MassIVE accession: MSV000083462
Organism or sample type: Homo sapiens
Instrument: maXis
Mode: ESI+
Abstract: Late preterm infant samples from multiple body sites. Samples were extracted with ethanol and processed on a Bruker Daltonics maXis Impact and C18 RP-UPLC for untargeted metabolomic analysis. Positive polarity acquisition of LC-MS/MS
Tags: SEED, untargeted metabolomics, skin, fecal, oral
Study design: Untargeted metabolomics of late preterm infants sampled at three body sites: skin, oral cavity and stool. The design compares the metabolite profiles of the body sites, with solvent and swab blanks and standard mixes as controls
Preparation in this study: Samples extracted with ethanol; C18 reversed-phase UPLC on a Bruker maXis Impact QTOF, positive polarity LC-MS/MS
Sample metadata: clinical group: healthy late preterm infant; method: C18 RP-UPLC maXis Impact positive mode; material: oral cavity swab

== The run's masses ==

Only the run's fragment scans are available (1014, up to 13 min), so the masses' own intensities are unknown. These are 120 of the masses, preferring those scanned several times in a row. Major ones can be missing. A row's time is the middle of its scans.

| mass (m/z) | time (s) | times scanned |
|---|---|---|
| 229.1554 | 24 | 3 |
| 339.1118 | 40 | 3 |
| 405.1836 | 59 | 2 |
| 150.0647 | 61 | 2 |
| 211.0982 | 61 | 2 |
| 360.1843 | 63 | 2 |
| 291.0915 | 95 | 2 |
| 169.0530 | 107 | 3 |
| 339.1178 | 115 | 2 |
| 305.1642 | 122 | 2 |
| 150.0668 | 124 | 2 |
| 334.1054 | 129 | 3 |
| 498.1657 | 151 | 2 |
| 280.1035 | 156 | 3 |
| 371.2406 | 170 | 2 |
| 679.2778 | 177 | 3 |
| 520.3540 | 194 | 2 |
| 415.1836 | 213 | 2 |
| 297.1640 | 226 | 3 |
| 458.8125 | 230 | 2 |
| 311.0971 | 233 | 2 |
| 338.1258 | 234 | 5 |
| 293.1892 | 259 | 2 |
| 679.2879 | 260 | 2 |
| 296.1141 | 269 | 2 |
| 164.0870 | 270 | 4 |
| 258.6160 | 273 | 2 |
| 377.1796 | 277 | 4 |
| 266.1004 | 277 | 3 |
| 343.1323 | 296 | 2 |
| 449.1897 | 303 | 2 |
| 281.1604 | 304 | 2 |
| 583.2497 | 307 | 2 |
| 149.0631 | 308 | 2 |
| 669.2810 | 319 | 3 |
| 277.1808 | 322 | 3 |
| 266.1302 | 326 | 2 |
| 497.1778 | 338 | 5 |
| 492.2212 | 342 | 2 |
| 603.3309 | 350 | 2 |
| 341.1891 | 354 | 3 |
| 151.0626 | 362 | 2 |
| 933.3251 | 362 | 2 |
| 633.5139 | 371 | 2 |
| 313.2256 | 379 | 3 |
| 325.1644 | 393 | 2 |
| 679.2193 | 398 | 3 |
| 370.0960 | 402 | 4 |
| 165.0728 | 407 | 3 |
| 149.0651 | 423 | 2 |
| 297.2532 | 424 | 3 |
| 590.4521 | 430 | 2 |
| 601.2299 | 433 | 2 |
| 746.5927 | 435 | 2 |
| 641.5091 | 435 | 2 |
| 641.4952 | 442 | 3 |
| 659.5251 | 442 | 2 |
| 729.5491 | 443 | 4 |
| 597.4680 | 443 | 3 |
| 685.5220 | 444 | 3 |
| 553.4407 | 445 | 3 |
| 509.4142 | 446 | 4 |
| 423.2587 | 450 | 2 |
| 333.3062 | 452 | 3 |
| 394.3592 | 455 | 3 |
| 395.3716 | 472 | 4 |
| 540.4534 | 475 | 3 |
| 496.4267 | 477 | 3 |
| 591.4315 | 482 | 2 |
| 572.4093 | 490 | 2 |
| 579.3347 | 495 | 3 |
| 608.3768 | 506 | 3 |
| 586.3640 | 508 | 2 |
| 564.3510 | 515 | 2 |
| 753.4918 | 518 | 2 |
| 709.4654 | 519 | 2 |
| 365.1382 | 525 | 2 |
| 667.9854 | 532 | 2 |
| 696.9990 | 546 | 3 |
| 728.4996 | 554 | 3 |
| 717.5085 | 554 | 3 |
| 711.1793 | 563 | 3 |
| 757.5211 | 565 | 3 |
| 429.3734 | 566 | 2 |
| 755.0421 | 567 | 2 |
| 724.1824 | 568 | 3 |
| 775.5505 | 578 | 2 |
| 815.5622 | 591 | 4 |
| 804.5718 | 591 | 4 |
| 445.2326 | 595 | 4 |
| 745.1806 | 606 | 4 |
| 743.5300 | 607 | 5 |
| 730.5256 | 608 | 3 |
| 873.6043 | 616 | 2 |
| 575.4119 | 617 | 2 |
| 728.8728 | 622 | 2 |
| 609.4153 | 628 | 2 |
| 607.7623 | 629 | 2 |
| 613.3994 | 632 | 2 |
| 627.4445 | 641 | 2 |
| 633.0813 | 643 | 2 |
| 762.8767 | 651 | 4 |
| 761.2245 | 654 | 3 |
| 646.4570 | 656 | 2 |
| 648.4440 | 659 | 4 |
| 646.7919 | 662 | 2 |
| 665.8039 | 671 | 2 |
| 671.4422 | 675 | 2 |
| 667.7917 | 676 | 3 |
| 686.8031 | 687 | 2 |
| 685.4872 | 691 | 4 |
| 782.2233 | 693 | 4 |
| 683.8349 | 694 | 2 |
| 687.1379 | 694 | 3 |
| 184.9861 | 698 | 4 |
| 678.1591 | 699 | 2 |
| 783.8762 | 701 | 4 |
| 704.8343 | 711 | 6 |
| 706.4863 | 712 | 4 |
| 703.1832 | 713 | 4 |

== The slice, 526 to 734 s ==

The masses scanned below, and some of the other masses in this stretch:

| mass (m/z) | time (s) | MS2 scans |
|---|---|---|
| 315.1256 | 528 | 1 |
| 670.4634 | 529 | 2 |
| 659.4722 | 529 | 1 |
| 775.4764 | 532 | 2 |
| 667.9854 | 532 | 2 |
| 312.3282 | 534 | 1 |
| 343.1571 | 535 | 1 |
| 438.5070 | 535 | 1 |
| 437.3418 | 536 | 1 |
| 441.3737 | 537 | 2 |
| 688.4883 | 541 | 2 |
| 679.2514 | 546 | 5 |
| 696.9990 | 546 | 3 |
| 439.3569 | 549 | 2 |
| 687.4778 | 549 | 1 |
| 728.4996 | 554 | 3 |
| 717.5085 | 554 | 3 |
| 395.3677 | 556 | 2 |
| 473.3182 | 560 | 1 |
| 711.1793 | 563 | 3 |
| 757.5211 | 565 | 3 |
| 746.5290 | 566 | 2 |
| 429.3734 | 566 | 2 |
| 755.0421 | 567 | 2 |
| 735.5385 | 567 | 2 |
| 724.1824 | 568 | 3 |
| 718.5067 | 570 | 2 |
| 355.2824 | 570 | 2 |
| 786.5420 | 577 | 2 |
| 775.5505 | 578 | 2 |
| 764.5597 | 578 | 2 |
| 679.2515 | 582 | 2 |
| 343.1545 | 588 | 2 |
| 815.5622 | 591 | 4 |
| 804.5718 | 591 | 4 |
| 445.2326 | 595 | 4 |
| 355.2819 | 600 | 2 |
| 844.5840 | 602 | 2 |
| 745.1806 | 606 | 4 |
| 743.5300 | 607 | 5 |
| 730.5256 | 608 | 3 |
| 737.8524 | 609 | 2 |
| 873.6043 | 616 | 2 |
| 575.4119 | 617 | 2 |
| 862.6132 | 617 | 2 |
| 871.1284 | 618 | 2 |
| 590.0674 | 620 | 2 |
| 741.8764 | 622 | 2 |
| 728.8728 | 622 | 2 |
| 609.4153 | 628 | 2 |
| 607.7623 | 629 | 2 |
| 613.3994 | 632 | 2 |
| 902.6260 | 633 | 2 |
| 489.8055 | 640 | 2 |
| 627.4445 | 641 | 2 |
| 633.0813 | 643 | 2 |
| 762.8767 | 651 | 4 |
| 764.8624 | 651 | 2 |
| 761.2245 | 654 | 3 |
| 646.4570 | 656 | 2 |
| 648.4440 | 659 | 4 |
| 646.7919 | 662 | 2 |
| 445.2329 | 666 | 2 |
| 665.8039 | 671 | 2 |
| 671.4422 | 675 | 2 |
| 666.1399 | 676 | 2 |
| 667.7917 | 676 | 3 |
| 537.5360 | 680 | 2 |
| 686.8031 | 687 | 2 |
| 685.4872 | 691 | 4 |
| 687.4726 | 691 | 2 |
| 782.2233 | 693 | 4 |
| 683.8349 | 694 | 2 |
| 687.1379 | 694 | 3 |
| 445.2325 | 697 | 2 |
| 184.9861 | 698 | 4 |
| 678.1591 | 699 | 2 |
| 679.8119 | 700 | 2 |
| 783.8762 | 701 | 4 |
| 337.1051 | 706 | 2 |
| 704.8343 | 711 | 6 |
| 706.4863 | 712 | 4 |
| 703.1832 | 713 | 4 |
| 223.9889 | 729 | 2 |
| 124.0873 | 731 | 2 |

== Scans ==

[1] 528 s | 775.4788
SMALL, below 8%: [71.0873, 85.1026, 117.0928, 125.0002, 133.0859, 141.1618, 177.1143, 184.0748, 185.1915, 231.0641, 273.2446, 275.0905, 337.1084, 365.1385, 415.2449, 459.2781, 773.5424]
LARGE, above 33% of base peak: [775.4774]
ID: Fragments with one fitting formula: 117.0928 C6H13O2+, 85.1026 C6H13+, 71.0873 C5H11+. No confident formula. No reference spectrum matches.

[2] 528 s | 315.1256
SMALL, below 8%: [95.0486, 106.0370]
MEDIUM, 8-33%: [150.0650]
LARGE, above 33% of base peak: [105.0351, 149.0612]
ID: [M+H]+ of C18H18O5; probably Diethylene glycol dibenzoate, O=C(OCCOCCOC(=O)c1ccccc1)c1ccccc1 or a near isomer. Confidence 0.89.
Peak assignments: m/z 105.0351 C7H5O+; m/z 149.0612 C9H9O2+
Ranked candidates for C18H18O5 [M+H]+: Diethylene glycol dibenzoate, O=C(OCCOCCOC(=O)c1ccccc1)c1ccccc1 (0.45); not listed (0.55)

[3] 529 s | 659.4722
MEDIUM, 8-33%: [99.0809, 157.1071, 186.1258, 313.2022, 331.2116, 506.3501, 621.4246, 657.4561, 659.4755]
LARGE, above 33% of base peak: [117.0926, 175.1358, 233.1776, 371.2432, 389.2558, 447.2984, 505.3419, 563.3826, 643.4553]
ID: No confident formula. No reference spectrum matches.

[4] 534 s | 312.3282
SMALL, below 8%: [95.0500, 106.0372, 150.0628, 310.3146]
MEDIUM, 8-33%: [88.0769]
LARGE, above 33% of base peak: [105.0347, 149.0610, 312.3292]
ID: The ion is C20H42NO+. A better scan would help confirm this.

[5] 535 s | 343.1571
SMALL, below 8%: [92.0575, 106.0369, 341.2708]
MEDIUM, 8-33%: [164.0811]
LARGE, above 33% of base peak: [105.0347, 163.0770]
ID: Tentatively Di(propylene glycol) dibenzoate, CC(COCC(C)OC(=O)c1ccccc1)OC(=O)c1ccccc1 (C20H22O5, [M+H]+). Confidence 0.61. Class: Benzene and substituted derivatives.
Peak assignments: m/z 105.0347 C7H5O+; m/z 163.0770 C10H11O2+
Ranked candidates for C20H22O5 [M+H]+: Di(propylene glycol) dibenzoate, CC(COCC(C)OC(=O)c1ccccc1)OC(=O)c1ccccc1 (0.61); 2-(2-benzoyloxypropoxy)propyl benzoate, CC(COC(=O)c1ccccc1)OCC(C)OC(=O)c1ccccc1 (0.11); 3-(3-benzoyloxypropoxy)propyl benzoate, O=C(OCCCOCCCOC(=O)c1ccccc1)c1ccccc1 (0.10); 2-(1-benzoyloxypropan-2-yloxy)propyl benzoate, CC(COC(=O)c1ccccc1)OC(C)COC(=O)c1ccccc1 (0.09); not listed (0.09)

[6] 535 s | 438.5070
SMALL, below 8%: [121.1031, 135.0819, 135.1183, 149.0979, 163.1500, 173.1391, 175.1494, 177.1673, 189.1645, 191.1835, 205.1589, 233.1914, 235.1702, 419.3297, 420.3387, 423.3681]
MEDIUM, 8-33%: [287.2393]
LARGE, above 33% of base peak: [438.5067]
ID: Fragments with one fitting formula: 163.1500 C12H19+, 135.1183 C10H15+, 121.1031 C9H13+. No confident formula. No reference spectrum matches.

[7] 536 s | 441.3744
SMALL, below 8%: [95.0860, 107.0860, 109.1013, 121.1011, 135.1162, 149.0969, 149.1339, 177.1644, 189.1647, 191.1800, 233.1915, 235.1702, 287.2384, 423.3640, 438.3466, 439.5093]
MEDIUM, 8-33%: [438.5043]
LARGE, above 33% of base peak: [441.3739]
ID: Ion C30H49O2+, likely [M+H]+ of C30H48O2; structure open. A better scan would help confirm this. Confidence 0.70.
Peak assignments: m/z 95.0860 C7H11+; m/z 107.0860 C8H11+; m/z 109.1013 C8H13+; m/z 121.1011 C9H13+; m/z 135.1162 C10H15+; m/z 149.0969 C10H13O+; m/z 149.1339 C11H17+; m/z 177.1644 C13H21+; m/z 189.1647 C14H21+; m/z 191.1800 C14H23+; m/z 233.1915 C16H25O+; m/z 235.1702 C15H23O2+; m/z 287.2384 C20H31O+; m/z 423.3640 C30H47O+ (loss of H2O); m/z 441.3739 C30H49O2+ (precursor)
Ranked candidates for C30H48O2 [M+H]+: 11-oxo-alpha-amyrin, CC1CCC2(C)CCC3(C)C(=CC(=O)C4C5(C)CCC(O)C(C)(C)C5CCC43C)C2C1C (0.12); 11-oxo-beta-amyrin, CC1(C)CCC2(C)CCC3(C)C(=CC(=O)C4C5(C)CCC(O)C(C)(C)C5CCC43C)C2C1 (0.10); not listed (0.78)

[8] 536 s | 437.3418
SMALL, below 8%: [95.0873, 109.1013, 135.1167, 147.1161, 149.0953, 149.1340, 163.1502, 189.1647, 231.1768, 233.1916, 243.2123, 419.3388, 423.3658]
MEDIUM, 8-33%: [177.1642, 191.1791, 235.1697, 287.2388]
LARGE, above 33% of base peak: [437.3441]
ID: Ion C30H45O2+, likely [M+H]+ of C30H44O2; structure open. A better scan would help confirm this. Confidence 0.70.
Peak assignments: m/z 95.0873 C7H11+; m/z 109.1013 C8H13+; m/z 135.1167 C10H15+; m/z 147.1161 C11H15+; m/z 149.0953 C10H13O+; m/z 149.1340 C11H17+; m/z 163.1502 C12H19+; m/z 177.1642 C13H21+; m/z 189.1647 C14H21+; m/z 191.1791 C14H23+; m/z 231.1768 C16H23O+; m/z 233.1916 C16H25O+; m/z 235.1697 C15H23O2+; m/z 243.2123 C18H27+; m/z 287.2388 C20H31O+; m/z 437.3441 C30H45O2+ (precursor)
Ranked candidates for C30H44O2 [M+H]+: CC1CCC2(C)CCC3(C)C(=CC(=O)C4C5(C)C=CC(=O)C(C)(C)C5CCC43C)C2C1C (in silico) (0.10); CC1(C)CCC2(C)CCC3(C)C(=CC(=O)C4C5(C)C=CC(=O)C(C)(C)C5CCC43C)C2C1 (in silico) (0.09); not listed (0.81)

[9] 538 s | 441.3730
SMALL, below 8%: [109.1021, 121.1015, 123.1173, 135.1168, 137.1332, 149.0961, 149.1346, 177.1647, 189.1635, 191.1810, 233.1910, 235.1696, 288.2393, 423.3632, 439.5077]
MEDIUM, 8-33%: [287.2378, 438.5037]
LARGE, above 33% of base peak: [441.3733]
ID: The ion is C30H49O2+. Confidence 1.00. Class: Prenol lipids.
Peak assignments: m/z 109.1021 C8H13+; m/z 121.1015 C9H13+; m/z 123.1173 C9H15+; m/z 135.1168 C10H15+; m/z 137.1332 C10H17+; m/z 149.0961 C10H13O+; m/z 149.1346 C11H17+; m/z 177.1647 C13H21+; m/z 189.1635 C14H21+; m/z 191.1810 C14H23+; m/z 233.1910 C16H25O+; m/z 235.1696 C15H23O2+; m/z 287.2378 C20H31O+; m/z 423.3632 C30H47O+ (loss of H2O); m/z 441.3733 C30H49O2+ (precursor)

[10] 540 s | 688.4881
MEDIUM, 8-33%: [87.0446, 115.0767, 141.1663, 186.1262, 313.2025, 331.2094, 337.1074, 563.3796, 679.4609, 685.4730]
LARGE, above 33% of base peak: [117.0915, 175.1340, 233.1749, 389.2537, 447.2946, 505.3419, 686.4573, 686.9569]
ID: Fragments with one fitting formula: 87.0446 C4H7O2+. No confident formula. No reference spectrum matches.

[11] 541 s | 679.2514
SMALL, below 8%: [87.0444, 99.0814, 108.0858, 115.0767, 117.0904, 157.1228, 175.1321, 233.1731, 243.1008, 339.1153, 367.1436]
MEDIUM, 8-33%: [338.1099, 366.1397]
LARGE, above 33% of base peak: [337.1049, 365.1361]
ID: Candidate ion formulas, none certain: C40H39O10+ 0.14. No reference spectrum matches.

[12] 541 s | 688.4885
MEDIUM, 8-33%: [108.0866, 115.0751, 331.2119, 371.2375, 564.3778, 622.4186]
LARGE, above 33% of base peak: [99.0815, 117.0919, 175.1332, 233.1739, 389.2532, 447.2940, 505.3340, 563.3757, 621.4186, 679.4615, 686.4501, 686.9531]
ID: No confident formula. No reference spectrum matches.

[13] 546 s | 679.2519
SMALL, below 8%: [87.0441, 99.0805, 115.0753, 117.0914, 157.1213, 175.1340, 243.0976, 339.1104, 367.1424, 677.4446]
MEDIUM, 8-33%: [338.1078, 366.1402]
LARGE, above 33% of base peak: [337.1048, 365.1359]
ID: Candidate ion formulas, none certain: C40H39O10+ 0.12. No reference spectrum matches.

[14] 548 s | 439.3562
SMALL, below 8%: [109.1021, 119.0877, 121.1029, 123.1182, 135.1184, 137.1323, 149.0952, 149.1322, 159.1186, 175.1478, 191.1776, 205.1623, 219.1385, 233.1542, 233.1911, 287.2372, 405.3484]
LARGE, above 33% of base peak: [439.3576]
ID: Ion C30H47O2+, likely [M+H]+ of C30H46O2; structure open. Confidence 0.85.
Peak assignments: m/z 109.1021 C8H13+; m/z 121.1029 C9H13+; m/z 123.1182 C9H15+; m/z 135.1184 C10H15+; m/z 137.1323 C10H17+; m/z 149.0952 C10H13O+; m/z 149.1322 C11H17+; m/z 159.1186 C12H15+; m/z 175.1478 C13H19+; m/z 191.1776 C14H23+; m/z 219.1385 C14H19O2+; m/z 233.1542 C15H21O2+; m/z 233.1911 C16H25O+; m/z 287.2372 C20H31O+; m/z 439.3576 C30H47O2+ (precursor)

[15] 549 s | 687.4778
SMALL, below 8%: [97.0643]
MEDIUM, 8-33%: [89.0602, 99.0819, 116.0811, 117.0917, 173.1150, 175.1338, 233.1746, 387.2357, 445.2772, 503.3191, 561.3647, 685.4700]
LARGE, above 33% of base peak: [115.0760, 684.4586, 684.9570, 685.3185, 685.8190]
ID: Fragments with one fitting formula: 89.0602 C4H9O2+. No confident formula. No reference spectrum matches.

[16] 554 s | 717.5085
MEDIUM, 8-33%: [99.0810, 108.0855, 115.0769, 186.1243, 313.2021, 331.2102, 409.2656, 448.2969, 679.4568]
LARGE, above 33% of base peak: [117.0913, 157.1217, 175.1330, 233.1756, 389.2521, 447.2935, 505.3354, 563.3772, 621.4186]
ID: Candidate ion formulas, none certain: C46H69O6+ 0.23. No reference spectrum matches.

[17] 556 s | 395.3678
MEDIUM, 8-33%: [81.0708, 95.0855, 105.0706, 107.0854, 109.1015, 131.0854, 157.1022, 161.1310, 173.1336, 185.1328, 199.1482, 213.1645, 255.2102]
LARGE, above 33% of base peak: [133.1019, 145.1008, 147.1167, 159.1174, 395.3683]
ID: Tentative composition C29H47+. Confidence 0.88. Class: Steroids and steroid derivatives.
Peak assignments: m/z 81.0708 C6H9+; m/z 95.0855 C7H11+; m/z 105.0706 C8H9+; m/z 107.0854 C8H11+; m/z 109.1015 C8H13+; m/z 131.0854 C10H11+; m/z 133.1019 C10H13+; m/z 145.1008 C11H13+; m/z 147.1167 C11H15+; m/z 157.1022 C12H13+; m/z 159.1174 C12H15+; m/z 161.1310 C12H17+; m/z 173.1336 C13H17+; m/z 185.1328 C14H17+; m/z 199.1482 C15H19+; m/z 213.1645 C16H21+; m/z 255.2102 C19H27+; m/z 395.3683 C29H47+ (precursor)
Ranked candidates: Ikshusterol, CCC(CCC(C)C1CCC2C3C(O)C=C4CC(O)CCC4(C)C3CCC12C)C(C)C as [M+H-2H2O]+ (0.19); Stigmast-4-ene-3,6-diol, CCC(CCC(C)C1CCC2C3CC(O)C4=CC(O)CCC4(C)C3CCC12C)C(C)C as [M+H-2H2O]+ (0.04); CCC(CCC(C)C1CCC2C3C=CC4=CC=CCC4(C)C3CCC12C)C(C)C as [M+H]+ (0.04); not listed (0.73)

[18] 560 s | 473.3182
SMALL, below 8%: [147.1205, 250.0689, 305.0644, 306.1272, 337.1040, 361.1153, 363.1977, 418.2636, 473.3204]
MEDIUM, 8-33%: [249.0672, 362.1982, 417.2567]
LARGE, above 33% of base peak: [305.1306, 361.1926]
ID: Ion C29H46O3P+, likely [M+H]+ of C29H45O3P; structure open. Confidence 0.94.
Peak assignments: m/z 249.0672 C13H14O3P+; m/z 305.1306 C17H22O3P+; m/z 361.1926 C21H30O3P+; m/z 417.2567 C25H38O3P+ (loss of C4H8); m/z 473.3204 C29H46O3P+ (precursor)
Ranked candidates for C29H45O3P [M+H]+: CC(C)(C)c1ccc(OP(C)(=O)Oc2ccc(C(C)(C)C)cc2C(C)(C)C)c(C(C)(C)C)c1 (0.25); bis(2,4-ditert-butylphenyl) methyl phosphite, COP(Oc1ccc(C(C)(C)C)cc1C(C)(C)C)Oc1ccc(C(C)(C)C)cc1C(C)(C)C (0.14); Cc1cc(C(C)(C)C)c(OP(O)Oc2ccc(C(C)(C)C)cc2C(C)(C)C)c(C(C)(C)C)c1 (0.11); not listed (0.50)

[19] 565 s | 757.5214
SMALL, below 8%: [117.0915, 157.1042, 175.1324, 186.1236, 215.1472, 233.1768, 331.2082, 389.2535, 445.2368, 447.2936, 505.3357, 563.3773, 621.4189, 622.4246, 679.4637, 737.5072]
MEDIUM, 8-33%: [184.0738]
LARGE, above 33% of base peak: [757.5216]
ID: Tentative composition C42H75N2NaO6P+. Another ion of the same compound would help confirm this. Confidence 0.84.
Peak assignments: m/z 117.0915 C6H13O2+; m/z 175.1324 C9H19O3+; m/z 186.1236 C11H17NNa+; m/z 447.2936 C20H45N2NaO5P+; m/z 757.5216 C42H75N2NaO6P+ (precursor)

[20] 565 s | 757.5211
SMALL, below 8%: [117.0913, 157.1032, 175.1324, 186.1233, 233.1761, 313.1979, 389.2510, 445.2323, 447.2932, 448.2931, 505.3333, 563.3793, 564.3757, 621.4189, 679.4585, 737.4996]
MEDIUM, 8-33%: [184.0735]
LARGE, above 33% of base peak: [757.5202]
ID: Tentative composition C42H75N2NaO6P+. Another ion of the same compound would help confirm this. Confidence 0.85.
Peak assignments: m/z 117.0913 C6H13O2+; m/z 157.1032 C12H13+; m/z 175.1324 C9H19O3+; m/z 757.5202 C42H75N2NaO6P+ (precursor)

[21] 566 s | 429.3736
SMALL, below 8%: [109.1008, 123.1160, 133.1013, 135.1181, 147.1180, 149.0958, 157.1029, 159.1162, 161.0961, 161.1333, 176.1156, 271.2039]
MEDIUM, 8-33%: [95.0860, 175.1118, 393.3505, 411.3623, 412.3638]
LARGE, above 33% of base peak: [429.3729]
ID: [M+H]+ of C29H48O2; a weak lead is CCC(CCC(C)C1CCC2C3C(=O)C=C4CC(O)CCC4(C)C3CCC12C)C(C)C or something close to it. Confidence 0.50. Class: Steroids and steroid derivatives.
Peak assignments: m/z 95.0860 C7H11+; m/z 109.1008 C8H13+; m/z 123.1160 C9H15+; m/z 133.1013 C10H13+; m/z 135.1181 C10H15+; m/z 147.1180 C11H15+; m/z 149.0958 C10H13O+; m/z 157.1029 C12H13+; m/z 159.1162 C12H15+; m/z 161.0961 C11H13O+; m/z 161.1333 C12H17+; m/z 175.1118 C12H15O+; m/z 271.2039 C19H27O+; m/z 393.3505 C29H45+ (loss of 2 H2O); m/z 411.3623 C29H47O+ (loss of H2O); m/z 429.3729 C29H49O2+ (precursor)
Ranked candidates for C29H48O2 [M+H]+: CCC(CCC(C)C1CCC2C3C(=O)C=C4CC(O)CCC4(C)C3CCC12C)C(C)C (0.24); 6alpha-hydroxystigmast-4-en-3-one, CCC(CCC(C)C1CCC2C3CC(O)C4=CC(=O)CCC4(C)C3CCC12C)C(C)C (0.10); CCC(CCC(C)C1CCC2C3C(C=O)=C4CC(O)CCC4(C)C3CCC12C)C(C)C (0.05); not listed (0.61)

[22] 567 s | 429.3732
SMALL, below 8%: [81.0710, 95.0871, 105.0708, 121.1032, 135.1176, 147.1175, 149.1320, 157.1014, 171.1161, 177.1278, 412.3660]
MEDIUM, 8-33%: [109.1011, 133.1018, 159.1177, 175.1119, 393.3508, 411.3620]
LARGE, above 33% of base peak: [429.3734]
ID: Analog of 7-Oxocholesterol (CC(C)CCCC(C)C1CCC2C3C(=O)C=C4CC(O)CCC4(C)C3CCC12C); mass difference +28.0313, +C2H4. Formula C29H48O2, [M+H]+. The formula is firmer than the structure.
Peak assignments: m/z 81.0710 C6H9+; m/z 95.0871 C7H11+; m/z 105.0708 C8H9+; m/z 109.1011 C8H13+; m/z 121.1032 C9H13+; m/z 133.1018 C10H13+; m/z 135.1176 C10H15+; m/z 147.1175 C11H15+; m/z 149.1320 C11H17+; m/z 157.1014 C12H13+; m/z 159.1177 C12H15+; m/z 171.1161 C13H15+; m/z 175.1119 C12H15O+; m/z 177.1278 C12H17O+; m/z 393.3508 C29H45+ (loss of 2 H2O); m/z 411.3620 C29H47O+ (loss of H2O); m/z 429.3734 C29H49O2+ (precursor)

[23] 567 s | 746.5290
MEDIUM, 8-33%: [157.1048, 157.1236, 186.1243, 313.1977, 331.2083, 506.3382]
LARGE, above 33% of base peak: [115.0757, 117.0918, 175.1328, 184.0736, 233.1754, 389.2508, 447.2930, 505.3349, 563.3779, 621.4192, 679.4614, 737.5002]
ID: Candidate ion formulas, none certain: C40H77NO9P+ 0.12. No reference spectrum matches.

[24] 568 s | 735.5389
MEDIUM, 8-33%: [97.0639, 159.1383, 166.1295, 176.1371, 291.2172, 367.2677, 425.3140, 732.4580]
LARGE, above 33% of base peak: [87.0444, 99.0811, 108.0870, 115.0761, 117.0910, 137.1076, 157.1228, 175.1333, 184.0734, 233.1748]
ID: Tentative composition C42H76N2O6P+. A better scan would help confirm this. Confidence 0.77.
Peak assignments: m/z 87.0444 C4H7O2+; m/z 97.0639 C6H9O+; m/z 99.0811 C6H11O+; m/z 115.0761 C6H11O2+; m/z 117.0910 C6H13O2+; m/z 157.1228 C9H17O2+; m/z 159.1383 C9H19O2+; m/z 175.1333 C9H19O3+; m/z 184.0734 C5H15NO4P+; m/z 367.2677 C25H35O2+

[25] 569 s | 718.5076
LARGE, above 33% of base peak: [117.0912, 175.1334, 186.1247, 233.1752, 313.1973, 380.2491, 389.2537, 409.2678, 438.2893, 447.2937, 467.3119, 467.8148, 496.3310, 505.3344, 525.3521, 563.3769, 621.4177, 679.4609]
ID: Candidate ion formulas, none certain: C38H73NO9P+ 0.09. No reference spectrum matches.

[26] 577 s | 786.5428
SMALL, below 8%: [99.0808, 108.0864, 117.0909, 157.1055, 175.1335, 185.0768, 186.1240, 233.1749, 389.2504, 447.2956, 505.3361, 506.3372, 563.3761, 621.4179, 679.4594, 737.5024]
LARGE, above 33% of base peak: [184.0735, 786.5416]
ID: Tentative composition C44H78NNaO7P+. Another ion of the same compound would help confirm this. Confidence 0.77.
Peak assignments: m/z 99.0808 C6H11O+; m/z 117.0909 C6H13O2+; m/z 175.1335 C9H19O3+; m/z 186.1240 C11H17NNa+; m/z 233.1749 C12H25O4+; m/z 786.5416 C44H78NNaO7P+ (precursor)

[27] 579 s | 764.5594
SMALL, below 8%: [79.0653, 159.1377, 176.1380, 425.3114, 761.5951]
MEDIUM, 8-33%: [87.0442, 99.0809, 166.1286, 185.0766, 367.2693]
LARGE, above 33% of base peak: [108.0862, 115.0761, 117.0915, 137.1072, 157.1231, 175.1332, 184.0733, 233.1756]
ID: ether phosphatidylcholine; PC O-36:6; C44H78NO7P; [M+H]+. Sum composition; the individual chains are not resolved.
Peak assignments: m/z 87.0442 C4H7O2+; m/z 99.0809 C6H11O+; m/z 115.0761 C6H11O2+; m/z 117.0915 C6H13O2+; m/z 157.1231 C9H17O2+; m/z 159.1377 C9H19O2+; m/z 175.1332 C9H19O3+; m/z 184.0733 C5H15NO4P+; m/z 233.1756 C12H25O4+

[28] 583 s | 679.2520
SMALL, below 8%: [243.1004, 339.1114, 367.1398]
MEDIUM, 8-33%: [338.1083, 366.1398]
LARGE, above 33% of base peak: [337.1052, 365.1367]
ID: Candidate ion formulas, none certain: C40H39O10+ 0.17. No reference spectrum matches.

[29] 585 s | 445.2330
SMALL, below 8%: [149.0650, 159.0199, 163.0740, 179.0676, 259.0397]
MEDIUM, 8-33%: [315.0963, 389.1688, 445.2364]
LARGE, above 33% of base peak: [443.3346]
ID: Tentative composition C20H39NaO7P+. Much of the strong signal is not assigned to this ion.

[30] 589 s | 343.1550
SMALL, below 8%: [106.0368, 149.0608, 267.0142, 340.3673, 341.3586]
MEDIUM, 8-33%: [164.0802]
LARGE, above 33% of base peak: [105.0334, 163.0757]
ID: Tentatively Di(propylene glycol) dibenzoate, CC(COCC(C)OC(=O)c1ccccc1)OC(=O)c1ccccc1 (C20H22O5, [M+H]+). Confidence 0.61. Class: Benzene and substituted derivatives.
Peak assignments: m/z 105.0334 C7H5O+; m/z 163.0757 C10H11O2+
Ranked candidates for C20H22O5 [M+H]+: Di(propylene glycol) dibenzoate, CC(COCC(C)OC(=O)c1ccccc1)OC(=O)c1ccccc1 (0.61); 2-(2-benzoyloxypropoxy)propyl benzoate, CC(COC(=O)c1ccccc1)OCC(C)OC(=O)c1ccccc1 (0.11); 3-(3-benzoyloxypropoxy)propyl benzoate, O=C(OCCCOCCCOC(=O)c1ccccc1)c1ccccc1 (0.10); 2-(1-benzoyloxypropan-2-yloxy)propyl benzoate, CC(COC(=O)c1ccccc1)OC(C)COC(=O)c1ccccc1 (0.09); not listed (0.09)

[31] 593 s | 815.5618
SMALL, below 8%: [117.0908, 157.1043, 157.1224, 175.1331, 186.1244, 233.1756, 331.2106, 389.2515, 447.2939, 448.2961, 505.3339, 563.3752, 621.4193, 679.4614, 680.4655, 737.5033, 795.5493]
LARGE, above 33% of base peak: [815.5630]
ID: The ion is C46H81NaO8P+. Another ion of the same compound would help confirm this.

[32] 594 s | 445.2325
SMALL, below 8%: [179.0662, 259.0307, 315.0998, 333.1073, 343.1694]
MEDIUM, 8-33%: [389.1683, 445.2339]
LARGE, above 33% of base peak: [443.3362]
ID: Tentative composition C20H39NaO7P+. Much of the strong signal is not assigned to this ion.

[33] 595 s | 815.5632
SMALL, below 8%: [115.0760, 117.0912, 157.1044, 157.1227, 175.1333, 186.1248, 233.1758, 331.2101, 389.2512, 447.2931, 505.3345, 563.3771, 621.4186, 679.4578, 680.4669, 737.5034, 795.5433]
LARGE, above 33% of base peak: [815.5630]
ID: The ion is C46H81NaO8P+. Another ion of the same compound would help confirm this.

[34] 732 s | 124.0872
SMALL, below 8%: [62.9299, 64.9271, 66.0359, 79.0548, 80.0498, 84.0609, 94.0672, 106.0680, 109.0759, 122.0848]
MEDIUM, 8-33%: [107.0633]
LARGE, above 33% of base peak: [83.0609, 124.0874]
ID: The ion is C6H10N3+. Confidence 1.00. Class: Diazines.
Peak assignments: m/z 80.0498 C5H6N+ (loss of CH4N2); m/z 83.0609 C4H7N2+ (loss of C2H3N)

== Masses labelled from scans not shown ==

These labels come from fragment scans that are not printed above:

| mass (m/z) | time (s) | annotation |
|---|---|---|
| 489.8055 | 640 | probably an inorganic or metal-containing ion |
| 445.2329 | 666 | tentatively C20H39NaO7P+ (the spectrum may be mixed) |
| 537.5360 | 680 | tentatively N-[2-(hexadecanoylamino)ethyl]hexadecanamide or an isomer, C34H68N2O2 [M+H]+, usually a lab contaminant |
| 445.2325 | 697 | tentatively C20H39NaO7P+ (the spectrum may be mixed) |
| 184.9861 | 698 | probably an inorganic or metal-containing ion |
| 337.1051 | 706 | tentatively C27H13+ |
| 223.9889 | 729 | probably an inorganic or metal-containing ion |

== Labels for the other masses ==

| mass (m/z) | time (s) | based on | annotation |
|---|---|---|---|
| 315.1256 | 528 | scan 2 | likely Diethylene glycol dibenzoate or an isomer, C18H18O5 [M+H]+, usually a lab contaminant |
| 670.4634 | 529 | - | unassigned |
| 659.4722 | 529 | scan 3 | unassigned |
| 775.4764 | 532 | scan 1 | unassigned |
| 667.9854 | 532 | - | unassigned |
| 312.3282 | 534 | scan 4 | probably C20H42NO+ |
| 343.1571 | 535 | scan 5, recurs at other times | tentatively Di(propylene glycol) dibenzoate, C20H22O5 [M+H]+, usually a lab contaminant (perhaps background, or a peak's tail) |
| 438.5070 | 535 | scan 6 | unassigned |
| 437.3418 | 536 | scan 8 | probably C30H44O2 [M+H]+ |
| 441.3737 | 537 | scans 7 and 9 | probably C30H48O2 [M+H]+ |
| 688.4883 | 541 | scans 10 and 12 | unassigned |
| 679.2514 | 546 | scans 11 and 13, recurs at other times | unassigned (perhaps background, or a peak's tail) |
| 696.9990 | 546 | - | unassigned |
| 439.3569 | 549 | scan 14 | probably C30H46O2 [M+H]+ |
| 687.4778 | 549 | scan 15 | unassigned |
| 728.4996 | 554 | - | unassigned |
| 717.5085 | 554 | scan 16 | unassigned |
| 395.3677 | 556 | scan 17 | tentatively C29H47+ |
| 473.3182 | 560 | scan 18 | probably C29H45O3P [M+H]+ |
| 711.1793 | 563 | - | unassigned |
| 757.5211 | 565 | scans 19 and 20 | tentatively C42H75N2NaO6P+ |
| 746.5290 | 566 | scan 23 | unassigned |
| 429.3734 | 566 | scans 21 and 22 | tentatively CCC(CCC(C)C1CCC2C3C(=O)C=C4CC(O)CCC4(C)C3CCC12C)C(C)C or an isomer, C29H48O2 [M+H]+ |
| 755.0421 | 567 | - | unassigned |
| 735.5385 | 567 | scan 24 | tentatively C42H76N2O6P+ |
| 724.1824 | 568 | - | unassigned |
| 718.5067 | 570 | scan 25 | unassigned |
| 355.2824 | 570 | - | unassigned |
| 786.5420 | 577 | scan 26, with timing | probably [M+Na]+ of the molecule that gives 764.5597 (PC O-36:6) |
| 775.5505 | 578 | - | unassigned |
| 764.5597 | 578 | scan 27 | PC O-36:6, C44H78NO7P [M+H]+ |
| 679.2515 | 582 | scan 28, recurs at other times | unassigned (perhaps background, or a peak's tail) |
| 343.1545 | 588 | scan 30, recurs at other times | tentatively Di(propylene glycol) dibenzoate, C20H22O5 [M+H]+, usually a lab contaminant (perhaps background, or a peak's tail) |
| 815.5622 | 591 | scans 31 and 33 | probably C46H81NaO8P+ |
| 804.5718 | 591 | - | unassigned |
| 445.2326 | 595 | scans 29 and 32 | tentatively C20H39NaO7P+ (the spectrum may be mixed) |
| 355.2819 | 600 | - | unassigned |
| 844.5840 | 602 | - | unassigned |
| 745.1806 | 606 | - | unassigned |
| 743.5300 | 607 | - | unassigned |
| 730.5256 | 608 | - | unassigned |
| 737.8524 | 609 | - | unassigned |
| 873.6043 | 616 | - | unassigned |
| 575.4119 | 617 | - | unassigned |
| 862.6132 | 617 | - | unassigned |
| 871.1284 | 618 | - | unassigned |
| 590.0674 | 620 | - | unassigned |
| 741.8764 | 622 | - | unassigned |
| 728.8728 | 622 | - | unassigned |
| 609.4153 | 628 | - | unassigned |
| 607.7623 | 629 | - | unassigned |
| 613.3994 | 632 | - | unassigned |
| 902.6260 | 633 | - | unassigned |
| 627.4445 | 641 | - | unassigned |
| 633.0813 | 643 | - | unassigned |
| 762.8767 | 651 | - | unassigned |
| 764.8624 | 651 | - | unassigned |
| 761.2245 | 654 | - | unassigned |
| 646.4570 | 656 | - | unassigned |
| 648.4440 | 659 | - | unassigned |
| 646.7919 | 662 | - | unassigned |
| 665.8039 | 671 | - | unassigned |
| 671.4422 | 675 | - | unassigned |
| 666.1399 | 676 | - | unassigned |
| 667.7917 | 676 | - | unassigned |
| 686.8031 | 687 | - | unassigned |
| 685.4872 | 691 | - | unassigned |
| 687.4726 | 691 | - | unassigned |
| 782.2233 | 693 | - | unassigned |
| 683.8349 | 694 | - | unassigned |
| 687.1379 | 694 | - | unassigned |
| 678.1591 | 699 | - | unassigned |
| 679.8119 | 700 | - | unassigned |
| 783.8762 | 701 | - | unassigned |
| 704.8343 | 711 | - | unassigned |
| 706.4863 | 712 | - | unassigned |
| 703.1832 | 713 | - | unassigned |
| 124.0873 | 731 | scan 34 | C6H10N3+ |

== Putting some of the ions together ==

- At 578 s, 2 masses probably come from one molecule, PC O-36:6 (C44H78NO7P): 764.5597 [M+H]+ and 786.5420 [M+Na]+.